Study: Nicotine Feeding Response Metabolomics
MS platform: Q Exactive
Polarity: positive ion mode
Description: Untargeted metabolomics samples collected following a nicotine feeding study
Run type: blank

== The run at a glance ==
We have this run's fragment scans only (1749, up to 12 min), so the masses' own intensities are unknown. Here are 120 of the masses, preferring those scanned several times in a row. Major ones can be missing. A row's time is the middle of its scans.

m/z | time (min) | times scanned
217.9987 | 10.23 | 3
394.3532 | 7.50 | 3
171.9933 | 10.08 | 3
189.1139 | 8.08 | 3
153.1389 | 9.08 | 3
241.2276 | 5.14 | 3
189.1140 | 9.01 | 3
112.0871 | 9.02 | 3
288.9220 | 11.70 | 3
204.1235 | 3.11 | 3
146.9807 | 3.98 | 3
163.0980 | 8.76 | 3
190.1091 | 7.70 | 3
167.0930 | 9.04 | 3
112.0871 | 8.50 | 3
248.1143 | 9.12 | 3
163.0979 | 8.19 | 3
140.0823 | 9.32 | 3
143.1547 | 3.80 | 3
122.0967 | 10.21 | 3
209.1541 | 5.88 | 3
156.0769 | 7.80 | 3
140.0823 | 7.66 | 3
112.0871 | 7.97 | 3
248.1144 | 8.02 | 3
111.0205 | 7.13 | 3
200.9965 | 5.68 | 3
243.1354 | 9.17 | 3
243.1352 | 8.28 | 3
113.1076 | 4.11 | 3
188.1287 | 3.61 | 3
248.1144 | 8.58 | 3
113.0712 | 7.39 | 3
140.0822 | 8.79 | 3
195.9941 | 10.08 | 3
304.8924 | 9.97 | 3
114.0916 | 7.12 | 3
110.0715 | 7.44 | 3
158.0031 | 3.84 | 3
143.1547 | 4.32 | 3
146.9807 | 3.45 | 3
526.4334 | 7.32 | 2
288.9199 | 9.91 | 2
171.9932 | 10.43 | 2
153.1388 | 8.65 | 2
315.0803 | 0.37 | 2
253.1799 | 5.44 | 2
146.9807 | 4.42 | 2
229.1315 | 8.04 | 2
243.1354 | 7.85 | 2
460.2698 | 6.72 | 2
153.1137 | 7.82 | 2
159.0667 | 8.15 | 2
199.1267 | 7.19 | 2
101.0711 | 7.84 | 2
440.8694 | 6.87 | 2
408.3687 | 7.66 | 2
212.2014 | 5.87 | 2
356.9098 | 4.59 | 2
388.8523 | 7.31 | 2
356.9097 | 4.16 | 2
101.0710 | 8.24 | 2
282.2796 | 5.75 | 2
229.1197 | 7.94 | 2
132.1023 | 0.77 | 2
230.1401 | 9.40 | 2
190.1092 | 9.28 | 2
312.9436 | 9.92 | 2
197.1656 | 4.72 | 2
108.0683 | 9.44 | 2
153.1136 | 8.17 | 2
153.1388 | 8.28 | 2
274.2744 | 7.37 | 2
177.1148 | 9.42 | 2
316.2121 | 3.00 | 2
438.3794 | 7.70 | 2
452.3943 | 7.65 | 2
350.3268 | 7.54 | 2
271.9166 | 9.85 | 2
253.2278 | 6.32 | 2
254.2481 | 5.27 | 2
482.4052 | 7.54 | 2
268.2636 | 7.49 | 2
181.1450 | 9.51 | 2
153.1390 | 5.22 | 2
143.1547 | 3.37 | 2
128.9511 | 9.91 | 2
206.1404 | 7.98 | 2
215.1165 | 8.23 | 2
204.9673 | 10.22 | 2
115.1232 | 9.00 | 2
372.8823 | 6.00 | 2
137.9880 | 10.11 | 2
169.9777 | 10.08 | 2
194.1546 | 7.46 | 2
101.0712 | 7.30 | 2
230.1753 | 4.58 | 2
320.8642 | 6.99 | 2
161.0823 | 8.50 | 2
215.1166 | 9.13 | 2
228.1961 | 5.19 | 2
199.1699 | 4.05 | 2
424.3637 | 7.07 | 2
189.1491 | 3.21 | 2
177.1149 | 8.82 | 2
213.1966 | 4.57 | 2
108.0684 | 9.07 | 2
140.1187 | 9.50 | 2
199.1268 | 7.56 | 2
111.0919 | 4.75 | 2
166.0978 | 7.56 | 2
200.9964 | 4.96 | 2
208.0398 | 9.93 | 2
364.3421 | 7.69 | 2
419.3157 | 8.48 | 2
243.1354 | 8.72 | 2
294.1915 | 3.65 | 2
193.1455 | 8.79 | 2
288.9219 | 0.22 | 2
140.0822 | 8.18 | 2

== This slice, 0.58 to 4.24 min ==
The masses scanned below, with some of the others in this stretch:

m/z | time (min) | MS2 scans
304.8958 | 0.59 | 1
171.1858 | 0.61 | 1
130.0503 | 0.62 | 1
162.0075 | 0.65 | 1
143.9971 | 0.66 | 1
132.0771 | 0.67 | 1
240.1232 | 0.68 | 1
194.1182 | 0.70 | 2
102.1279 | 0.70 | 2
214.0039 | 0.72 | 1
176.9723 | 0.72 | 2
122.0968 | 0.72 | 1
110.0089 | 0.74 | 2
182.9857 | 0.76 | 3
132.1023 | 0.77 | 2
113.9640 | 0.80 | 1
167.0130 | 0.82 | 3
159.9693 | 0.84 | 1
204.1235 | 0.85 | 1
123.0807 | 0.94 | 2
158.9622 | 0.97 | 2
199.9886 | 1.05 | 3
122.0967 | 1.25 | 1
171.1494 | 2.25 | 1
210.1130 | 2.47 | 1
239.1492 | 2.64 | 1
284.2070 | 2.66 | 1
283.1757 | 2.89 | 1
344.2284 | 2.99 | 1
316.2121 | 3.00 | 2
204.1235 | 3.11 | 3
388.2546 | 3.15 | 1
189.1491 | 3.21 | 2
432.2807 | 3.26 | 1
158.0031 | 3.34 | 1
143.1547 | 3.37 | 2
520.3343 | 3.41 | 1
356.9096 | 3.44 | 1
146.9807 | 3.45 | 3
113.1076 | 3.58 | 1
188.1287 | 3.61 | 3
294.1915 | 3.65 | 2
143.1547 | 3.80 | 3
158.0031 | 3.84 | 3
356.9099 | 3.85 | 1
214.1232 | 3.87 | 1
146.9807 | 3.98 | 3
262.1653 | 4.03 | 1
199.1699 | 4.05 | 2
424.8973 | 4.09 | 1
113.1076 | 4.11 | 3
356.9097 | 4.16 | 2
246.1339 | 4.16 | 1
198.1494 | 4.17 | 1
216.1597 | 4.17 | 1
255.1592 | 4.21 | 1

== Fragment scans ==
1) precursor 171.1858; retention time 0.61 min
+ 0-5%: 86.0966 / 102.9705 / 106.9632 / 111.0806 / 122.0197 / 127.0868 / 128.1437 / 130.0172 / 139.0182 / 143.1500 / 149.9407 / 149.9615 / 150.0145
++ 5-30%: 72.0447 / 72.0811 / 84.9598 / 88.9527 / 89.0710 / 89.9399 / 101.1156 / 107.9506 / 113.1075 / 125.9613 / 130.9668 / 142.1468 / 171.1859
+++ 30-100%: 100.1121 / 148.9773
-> C10H23N2+; most likely C10H22N2 as [M+H]+. No structure assigned. Confidence 0.79.
Assigned peaks:
  171.1859 = C10H23N2+ precursor
  128.1437 = C8H18N+
  113.1075 = C6H13N2+
  100.1121 = C6H14N+
  86.0966 = C5H12N+
  72.0811 = C4H10N+

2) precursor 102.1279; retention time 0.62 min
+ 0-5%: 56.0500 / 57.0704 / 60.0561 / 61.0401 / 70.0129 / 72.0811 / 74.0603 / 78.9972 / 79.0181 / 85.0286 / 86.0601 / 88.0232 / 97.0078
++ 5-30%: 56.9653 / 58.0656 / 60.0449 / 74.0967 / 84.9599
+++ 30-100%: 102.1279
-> C6H16N+; most likely C6H15N as [M+H]+. No structure assigned.

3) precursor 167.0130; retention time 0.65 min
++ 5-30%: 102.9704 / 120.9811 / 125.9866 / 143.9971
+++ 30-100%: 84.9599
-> Likely inorganic or metal-containing ion. Confidence 0.80.

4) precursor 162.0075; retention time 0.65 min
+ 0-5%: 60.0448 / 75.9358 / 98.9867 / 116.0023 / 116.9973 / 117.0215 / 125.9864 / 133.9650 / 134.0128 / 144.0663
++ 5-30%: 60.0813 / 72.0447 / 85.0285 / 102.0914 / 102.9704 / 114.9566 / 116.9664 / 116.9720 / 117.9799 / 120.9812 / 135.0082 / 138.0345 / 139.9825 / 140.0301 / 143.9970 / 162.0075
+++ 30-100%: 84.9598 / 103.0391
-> Likely metal adduct ion. Confidence 0.60.

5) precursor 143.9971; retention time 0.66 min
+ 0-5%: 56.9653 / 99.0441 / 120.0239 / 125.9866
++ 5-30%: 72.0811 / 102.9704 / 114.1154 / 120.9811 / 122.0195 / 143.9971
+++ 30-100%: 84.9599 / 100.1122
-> Unassigned.

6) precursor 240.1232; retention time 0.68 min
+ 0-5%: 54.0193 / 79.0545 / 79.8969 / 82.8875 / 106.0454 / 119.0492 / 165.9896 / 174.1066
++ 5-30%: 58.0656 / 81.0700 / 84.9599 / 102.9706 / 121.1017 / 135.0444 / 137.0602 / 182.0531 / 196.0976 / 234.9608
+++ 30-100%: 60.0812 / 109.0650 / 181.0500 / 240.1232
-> Ion formula C12H18NO4+; adduct and structure open. Confidence 1.00.
Assigned peaks:
  240.1232 = C12H18NO4+ precursor
  196.0976 = C10H14NO3+
  181.0500 = C9H9O4+
  137.0602 = C8H9O2+
  135.0444 = C8H7O2+
  121.1017 = C9H13+
  119.0492 = C8H7O+
  109.0650 = C7H9O+
  81.0700 = C6H9+
  79.0545 = C6H7+
  60.0812 = C3H10N+
  58.0656 = C3H8N+

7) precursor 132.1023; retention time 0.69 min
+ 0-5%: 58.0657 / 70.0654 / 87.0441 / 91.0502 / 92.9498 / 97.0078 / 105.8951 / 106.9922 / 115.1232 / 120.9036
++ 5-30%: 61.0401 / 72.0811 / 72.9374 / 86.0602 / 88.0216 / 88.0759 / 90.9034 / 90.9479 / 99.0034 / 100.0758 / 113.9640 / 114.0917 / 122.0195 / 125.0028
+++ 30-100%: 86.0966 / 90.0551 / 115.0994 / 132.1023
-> C6H14NO2+; most likely C6H13NO2 as [M+H]+. No structure assigned. Confidence 0.83.
Assigned peaks:
  132.1023 = C6H14NO2+ precursor
  114.0917 = C6H12NO+
  100.0758 = C5H10NO+
  90.0551 = C3H8NO2+
  88.0759 = C4H10NO+
  87.0441 = C4H7O2+
  86.0966 = C5H12N+
  86.0602 = C4H8NO+
  72.0811 = C4H10N+
  70.0654 = C4H8N+
  58.0657 = C3H8N+

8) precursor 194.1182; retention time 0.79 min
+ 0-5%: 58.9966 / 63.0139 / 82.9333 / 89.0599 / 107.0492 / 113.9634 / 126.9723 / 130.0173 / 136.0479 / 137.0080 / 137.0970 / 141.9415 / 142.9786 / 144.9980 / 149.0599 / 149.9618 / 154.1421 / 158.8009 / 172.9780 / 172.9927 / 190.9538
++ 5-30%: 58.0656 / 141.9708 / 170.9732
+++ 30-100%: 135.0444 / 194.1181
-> Ion formula C11H16NO2+; adduct and structure open. This scan alone may not settle the call. Confidence 0.96.
Chance of each structure for C11H15NO2 [M+H]+:
  Butyl 4-aminobenzoate, CCCCOC(=O)c1ccc(N)cc1, p=0.07
  1,3-Benzodioxolylbutanamine, CCC(N)Cc1ccc2c(c1)OCO2, p=0.03
  other, p=0.90
Assigned peaks:
  194.1181 = C11H16NO2+ precursor
  149.0599 = C9H9O2+
  135.0444 = C8H7O2+
  107.0492 = C7H7O+
  58.0656 = C3H8N+

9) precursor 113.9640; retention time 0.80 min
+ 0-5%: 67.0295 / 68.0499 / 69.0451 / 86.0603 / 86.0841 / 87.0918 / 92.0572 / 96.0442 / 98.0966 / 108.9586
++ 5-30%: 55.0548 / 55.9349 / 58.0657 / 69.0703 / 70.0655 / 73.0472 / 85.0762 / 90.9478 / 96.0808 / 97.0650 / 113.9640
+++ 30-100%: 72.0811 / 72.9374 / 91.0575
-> Probably not a sample metabolite as such: iron adduct ion, FeC2H4NO+. This scan alone may not settle the call. Confidence 0.95.

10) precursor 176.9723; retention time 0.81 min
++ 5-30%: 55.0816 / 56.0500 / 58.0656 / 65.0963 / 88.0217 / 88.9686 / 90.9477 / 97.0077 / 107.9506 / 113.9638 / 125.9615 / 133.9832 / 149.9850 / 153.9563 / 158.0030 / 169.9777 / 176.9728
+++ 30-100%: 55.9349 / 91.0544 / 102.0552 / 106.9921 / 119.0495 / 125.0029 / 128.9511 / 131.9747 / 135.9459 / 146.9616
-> Likely inorganic or metal-containing ion. Confidence 0.80.

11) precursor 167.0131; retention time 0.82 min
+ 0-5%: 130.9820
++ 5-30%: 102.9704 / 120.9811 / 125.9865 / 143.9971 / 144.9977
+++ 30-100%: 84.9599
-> Likely inorganic or metal-containing ion. Confidence 0.80.

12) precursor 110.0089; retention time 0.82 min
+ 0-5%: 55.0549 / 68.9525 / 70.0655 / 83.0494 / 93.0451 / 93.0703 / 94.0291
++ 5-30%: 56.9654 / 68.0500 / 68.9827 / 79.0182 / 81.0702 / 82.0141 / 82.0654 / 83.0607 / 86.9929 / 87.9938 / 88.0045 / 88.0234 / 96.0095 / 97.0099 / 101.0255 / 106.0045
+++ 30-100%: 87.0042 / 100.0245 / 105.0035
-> Probably not a sample metabolite as such: magnesium adduct ion, MgC3H4NO2+. Confidence 0.88.

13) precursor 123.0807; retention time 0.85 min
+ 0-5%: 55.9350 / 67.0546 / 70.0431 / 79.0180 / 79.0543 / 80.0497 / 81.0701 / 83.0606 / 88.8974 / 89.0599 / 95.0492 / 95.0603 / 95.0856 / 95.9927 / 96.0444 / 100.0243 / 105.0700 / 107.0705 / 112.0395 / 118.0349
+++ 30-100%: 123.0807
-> Ion formula C8H11O+; adduct and structure open.

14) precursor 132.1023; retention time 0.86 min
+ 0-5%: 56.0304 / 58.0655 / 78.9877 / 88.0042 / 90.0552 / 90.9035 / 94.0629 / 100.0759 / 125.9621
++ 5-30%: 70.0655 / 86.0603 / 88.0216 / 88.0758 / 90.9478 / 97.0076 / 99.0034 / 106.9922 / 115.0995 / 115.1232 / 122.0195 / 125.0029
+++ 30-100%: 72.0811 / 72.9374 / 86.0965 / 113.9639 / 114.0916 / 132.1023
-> C6H14NO2+; most likely C6H13NO2 as [M+H]+. No structure assigned. Confidence 0.94.
Chance of each structure for C6H13NO2 [M+H]+:
  Leucine, CC(C)CC(N)C(=O)O, p=0.28
  Isoleucine, CCC(C)C(N)C(=O)O, p=0.12
  Norleucine, CCCCC(N)C(=O)O, p=0.05
  other, p=0.55
Assigned peaks:
  132.1023 = C6H14NO2+ precursor
  114.0916 = C6H12NO+
  100.0759 = C5H10NO+
  90.0552 = C3H8NO2+
  88.0758 = C4H10NO+
  86.0965 = C5H12N+
  86.0603 = C4H8NO+
  72.0811 = C4H10N+
  70.0655 = C4H8N+
  58.0655 = C3H8N+

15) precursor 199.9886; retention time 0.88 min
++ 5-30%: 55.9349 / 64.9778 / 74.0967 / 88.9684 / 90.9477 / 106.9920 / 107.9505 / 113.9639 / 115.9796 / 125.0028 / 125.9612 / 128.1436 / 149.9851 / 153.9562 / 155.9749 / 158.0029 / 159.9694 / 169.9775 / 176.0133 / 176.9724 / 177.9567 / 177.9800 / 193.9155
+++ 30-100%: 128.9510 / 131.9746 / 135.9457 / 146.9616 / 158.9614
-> Likely inorganic or metal-containing ion. Confidence 0.80.

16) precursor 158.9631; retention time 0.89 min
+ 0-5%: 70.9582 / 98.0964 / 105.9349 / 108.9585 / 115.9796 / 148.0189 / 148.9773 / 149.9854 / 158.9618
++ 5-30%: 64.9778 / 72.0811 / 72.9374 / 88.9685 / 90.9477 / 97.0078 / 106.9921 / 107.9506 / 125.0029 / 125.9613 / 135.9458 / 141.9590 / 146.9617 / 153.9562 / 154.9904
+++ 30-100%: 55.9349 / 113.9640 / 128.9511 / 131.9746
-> Likely salt cluster ion. Confidence 0.80.

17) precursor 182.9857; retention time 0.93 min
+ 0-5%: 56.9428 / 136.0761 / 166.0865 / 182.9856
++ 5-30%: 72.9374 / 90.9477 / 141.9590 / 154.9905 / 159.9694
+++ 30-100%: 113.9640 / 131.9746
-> Likely inorganic or metal-containing ion. Confidence 0.80.

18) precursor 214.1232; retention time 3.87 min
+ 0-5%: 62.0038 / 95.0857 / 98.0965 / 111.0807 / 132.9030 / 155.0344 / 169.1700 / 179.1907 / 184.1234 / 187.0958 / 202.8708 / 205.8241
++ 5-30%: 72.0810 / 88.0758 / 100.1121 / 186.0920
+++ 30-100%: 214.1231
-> Ion formula C14H16NO+; adduct and structure open. Confidence 0.99.
Assigned peaks:
  214.1231 = C14H16NO+ precursor
  186.0920 = C12H12NO+
  111.0807 = C7H11O+
  98.0965 = C6H12N+
  95.0857 = C7H11+
  88.0758 = C4H10NO+
  72.0810 = C4H10N+

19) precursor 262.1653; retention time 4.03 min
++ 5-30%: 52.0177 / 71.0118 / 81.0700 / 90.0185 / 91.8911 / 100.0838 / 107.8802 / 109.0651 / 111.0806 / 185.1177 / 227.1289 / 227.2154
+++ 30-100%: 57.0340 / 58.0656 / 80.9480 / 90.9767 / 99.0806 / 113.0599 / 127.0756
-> Ion formula C12H24NO5+; adduct and structure open. Confidence 1.00.
Assigned peaks:
  227.1289 = C12H19O4+
  185.1177 = C10H17O3+
  127.0756 = C7H11O2+
  113.0599 = C6H9O2+
  111.0806 = C7H11O+
  109.0651 = C7H9O+
  99.0806 = C6H11O+
  81.0700 = C6H9+
  57.0340 = C3H5O+

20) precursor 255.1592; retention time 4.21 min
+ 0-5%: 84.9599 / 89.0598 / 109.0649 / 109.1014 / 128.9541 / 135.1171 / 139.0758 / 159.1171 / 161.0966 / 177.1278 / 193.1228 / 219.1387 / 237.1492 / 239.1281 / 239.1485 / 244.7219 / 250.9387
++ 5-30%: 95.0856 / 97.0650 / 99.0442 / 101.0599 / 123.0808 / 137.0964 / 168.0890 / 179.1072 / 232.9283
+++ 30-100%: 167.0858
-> Tentative composition C14H23O4+. Confidence 0.88.
Assigned peaks:
  179.1072 = C11H15O2+
  167.0858 = C13H11+
  159.1171 = C12H15+
  137.0964 = C9H13O+
  123.0808 = C8H11O+
  109.1014 = C8H13+
  101.0599 = C5H9O2+
  99.0442 = C5H7O2+
  97.0650 = C6H9O+
  95.0856 = C7H11+

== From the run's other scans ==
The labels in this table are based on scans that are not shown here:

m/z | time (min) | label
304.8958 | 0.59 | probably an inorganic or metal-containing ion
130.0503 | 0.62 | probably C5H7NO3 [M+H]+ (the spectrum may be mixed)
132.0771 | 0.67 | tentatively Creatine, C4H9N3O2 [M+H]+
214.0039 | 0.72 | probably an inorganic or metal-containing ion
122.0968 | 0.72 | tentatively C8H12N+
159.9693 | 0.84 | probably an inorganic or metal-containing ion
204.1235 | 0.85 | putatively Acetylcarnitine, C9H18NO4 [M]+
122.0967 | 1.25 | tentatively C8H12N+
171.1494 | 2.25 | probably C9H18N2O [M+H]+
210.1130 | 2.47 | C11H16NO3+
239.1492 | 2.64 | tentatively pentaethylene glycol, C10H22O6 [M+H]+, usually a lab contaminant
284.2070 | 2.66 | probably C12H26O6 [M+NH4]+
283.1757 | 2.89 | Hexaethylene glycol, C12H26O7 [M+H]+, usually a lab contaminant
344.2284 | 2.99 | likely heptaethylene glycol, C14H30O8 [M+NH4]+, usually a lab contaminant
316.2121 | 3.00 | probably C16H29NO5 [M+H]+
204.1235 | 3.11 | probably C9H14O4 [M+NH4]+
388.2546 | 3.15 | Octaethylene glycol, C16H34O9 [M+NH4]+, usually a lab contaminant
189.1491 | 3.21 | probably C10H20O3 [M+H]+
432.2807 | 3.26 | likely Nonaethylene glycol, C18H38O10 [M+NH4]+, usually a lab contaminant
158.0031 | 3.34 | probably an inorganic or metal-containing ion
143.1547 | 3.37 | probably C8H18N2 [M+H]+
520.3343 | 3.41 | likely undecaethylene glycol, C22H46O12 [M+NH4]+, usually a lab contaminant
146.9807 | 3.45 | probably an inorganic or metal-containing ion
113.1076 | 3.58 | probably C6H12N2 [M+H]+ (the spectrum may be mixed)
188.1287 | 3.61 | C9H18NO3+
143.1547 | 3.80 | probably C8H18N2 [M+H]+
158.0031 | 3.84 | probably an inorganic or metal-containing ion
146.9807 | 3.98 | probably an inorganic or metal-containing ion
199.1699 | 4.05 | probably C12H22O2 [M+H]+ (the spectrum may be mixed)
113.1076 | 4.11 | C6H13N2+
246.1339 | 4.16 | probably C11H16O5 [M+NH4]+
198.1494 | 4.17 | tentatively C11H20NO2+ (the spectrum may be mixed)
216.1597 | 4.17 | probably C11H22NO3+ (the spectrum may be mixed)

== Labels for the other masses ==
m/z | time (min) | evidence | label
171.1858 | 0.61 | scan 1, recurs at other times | probably C10H22N2 [M+H]+ (perhaps background, or a peak's tail)
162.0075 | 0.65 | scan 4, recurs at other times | probably a metal adduct ion (perhaps background, or a peak's tail)
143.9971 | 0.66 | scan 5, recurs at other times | unassigned (perhaps background, or a peak's tail)
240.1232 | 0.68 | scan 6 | C12H18NO4+
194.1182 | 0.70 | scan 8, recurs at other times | probably C11H16NO2+ (perhaps background, or a peak's tail)
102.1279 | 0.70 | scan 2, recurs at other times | probably C6H15N [M+H]+ (perhaps background, or a peak's tail)
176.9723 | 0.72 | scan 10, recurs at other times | probably an inorganic or metal-containing ion (perhaps background, or a peak's tail)
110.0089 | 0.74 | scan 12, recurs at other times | probably a magnesium adduct ion (perhaps background, or a peak's tail)
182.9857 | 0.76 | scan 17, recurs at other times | probably an inorganic or metal-containing ion (perhaps background, or a peak's tail)
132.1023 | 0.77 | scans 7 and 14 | probably C6H13NO2 [M+H]+
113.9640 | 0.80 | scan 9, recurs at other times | probably an iron adduct ion (perhaps background, or a peak's tail)
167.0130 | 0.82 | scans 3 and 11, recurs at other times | probably an inorganic or metal-containing ion (perhaps background, or a peak's tail)
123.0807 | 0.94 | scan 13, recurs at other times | probably C8H11O+ (perhaps background, or a peak's tail)
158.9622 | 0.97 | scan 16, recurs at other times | probably a salt cluster ion (perhaps background, or a peak's tail)
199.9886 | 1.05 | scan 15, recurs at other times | probably an inorganic or metal-containing ion (perhaps background, or a peak's tail)
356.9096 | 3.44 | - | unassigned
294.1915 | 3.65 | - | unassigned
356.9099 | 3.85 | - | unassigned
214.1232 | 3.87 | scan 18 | C14H16NO+
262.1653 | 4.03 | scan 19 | C12H24NO5+
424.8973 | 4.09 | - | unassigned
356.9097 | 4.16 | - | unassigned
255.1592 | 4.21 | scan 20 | tentatively C14H23O4+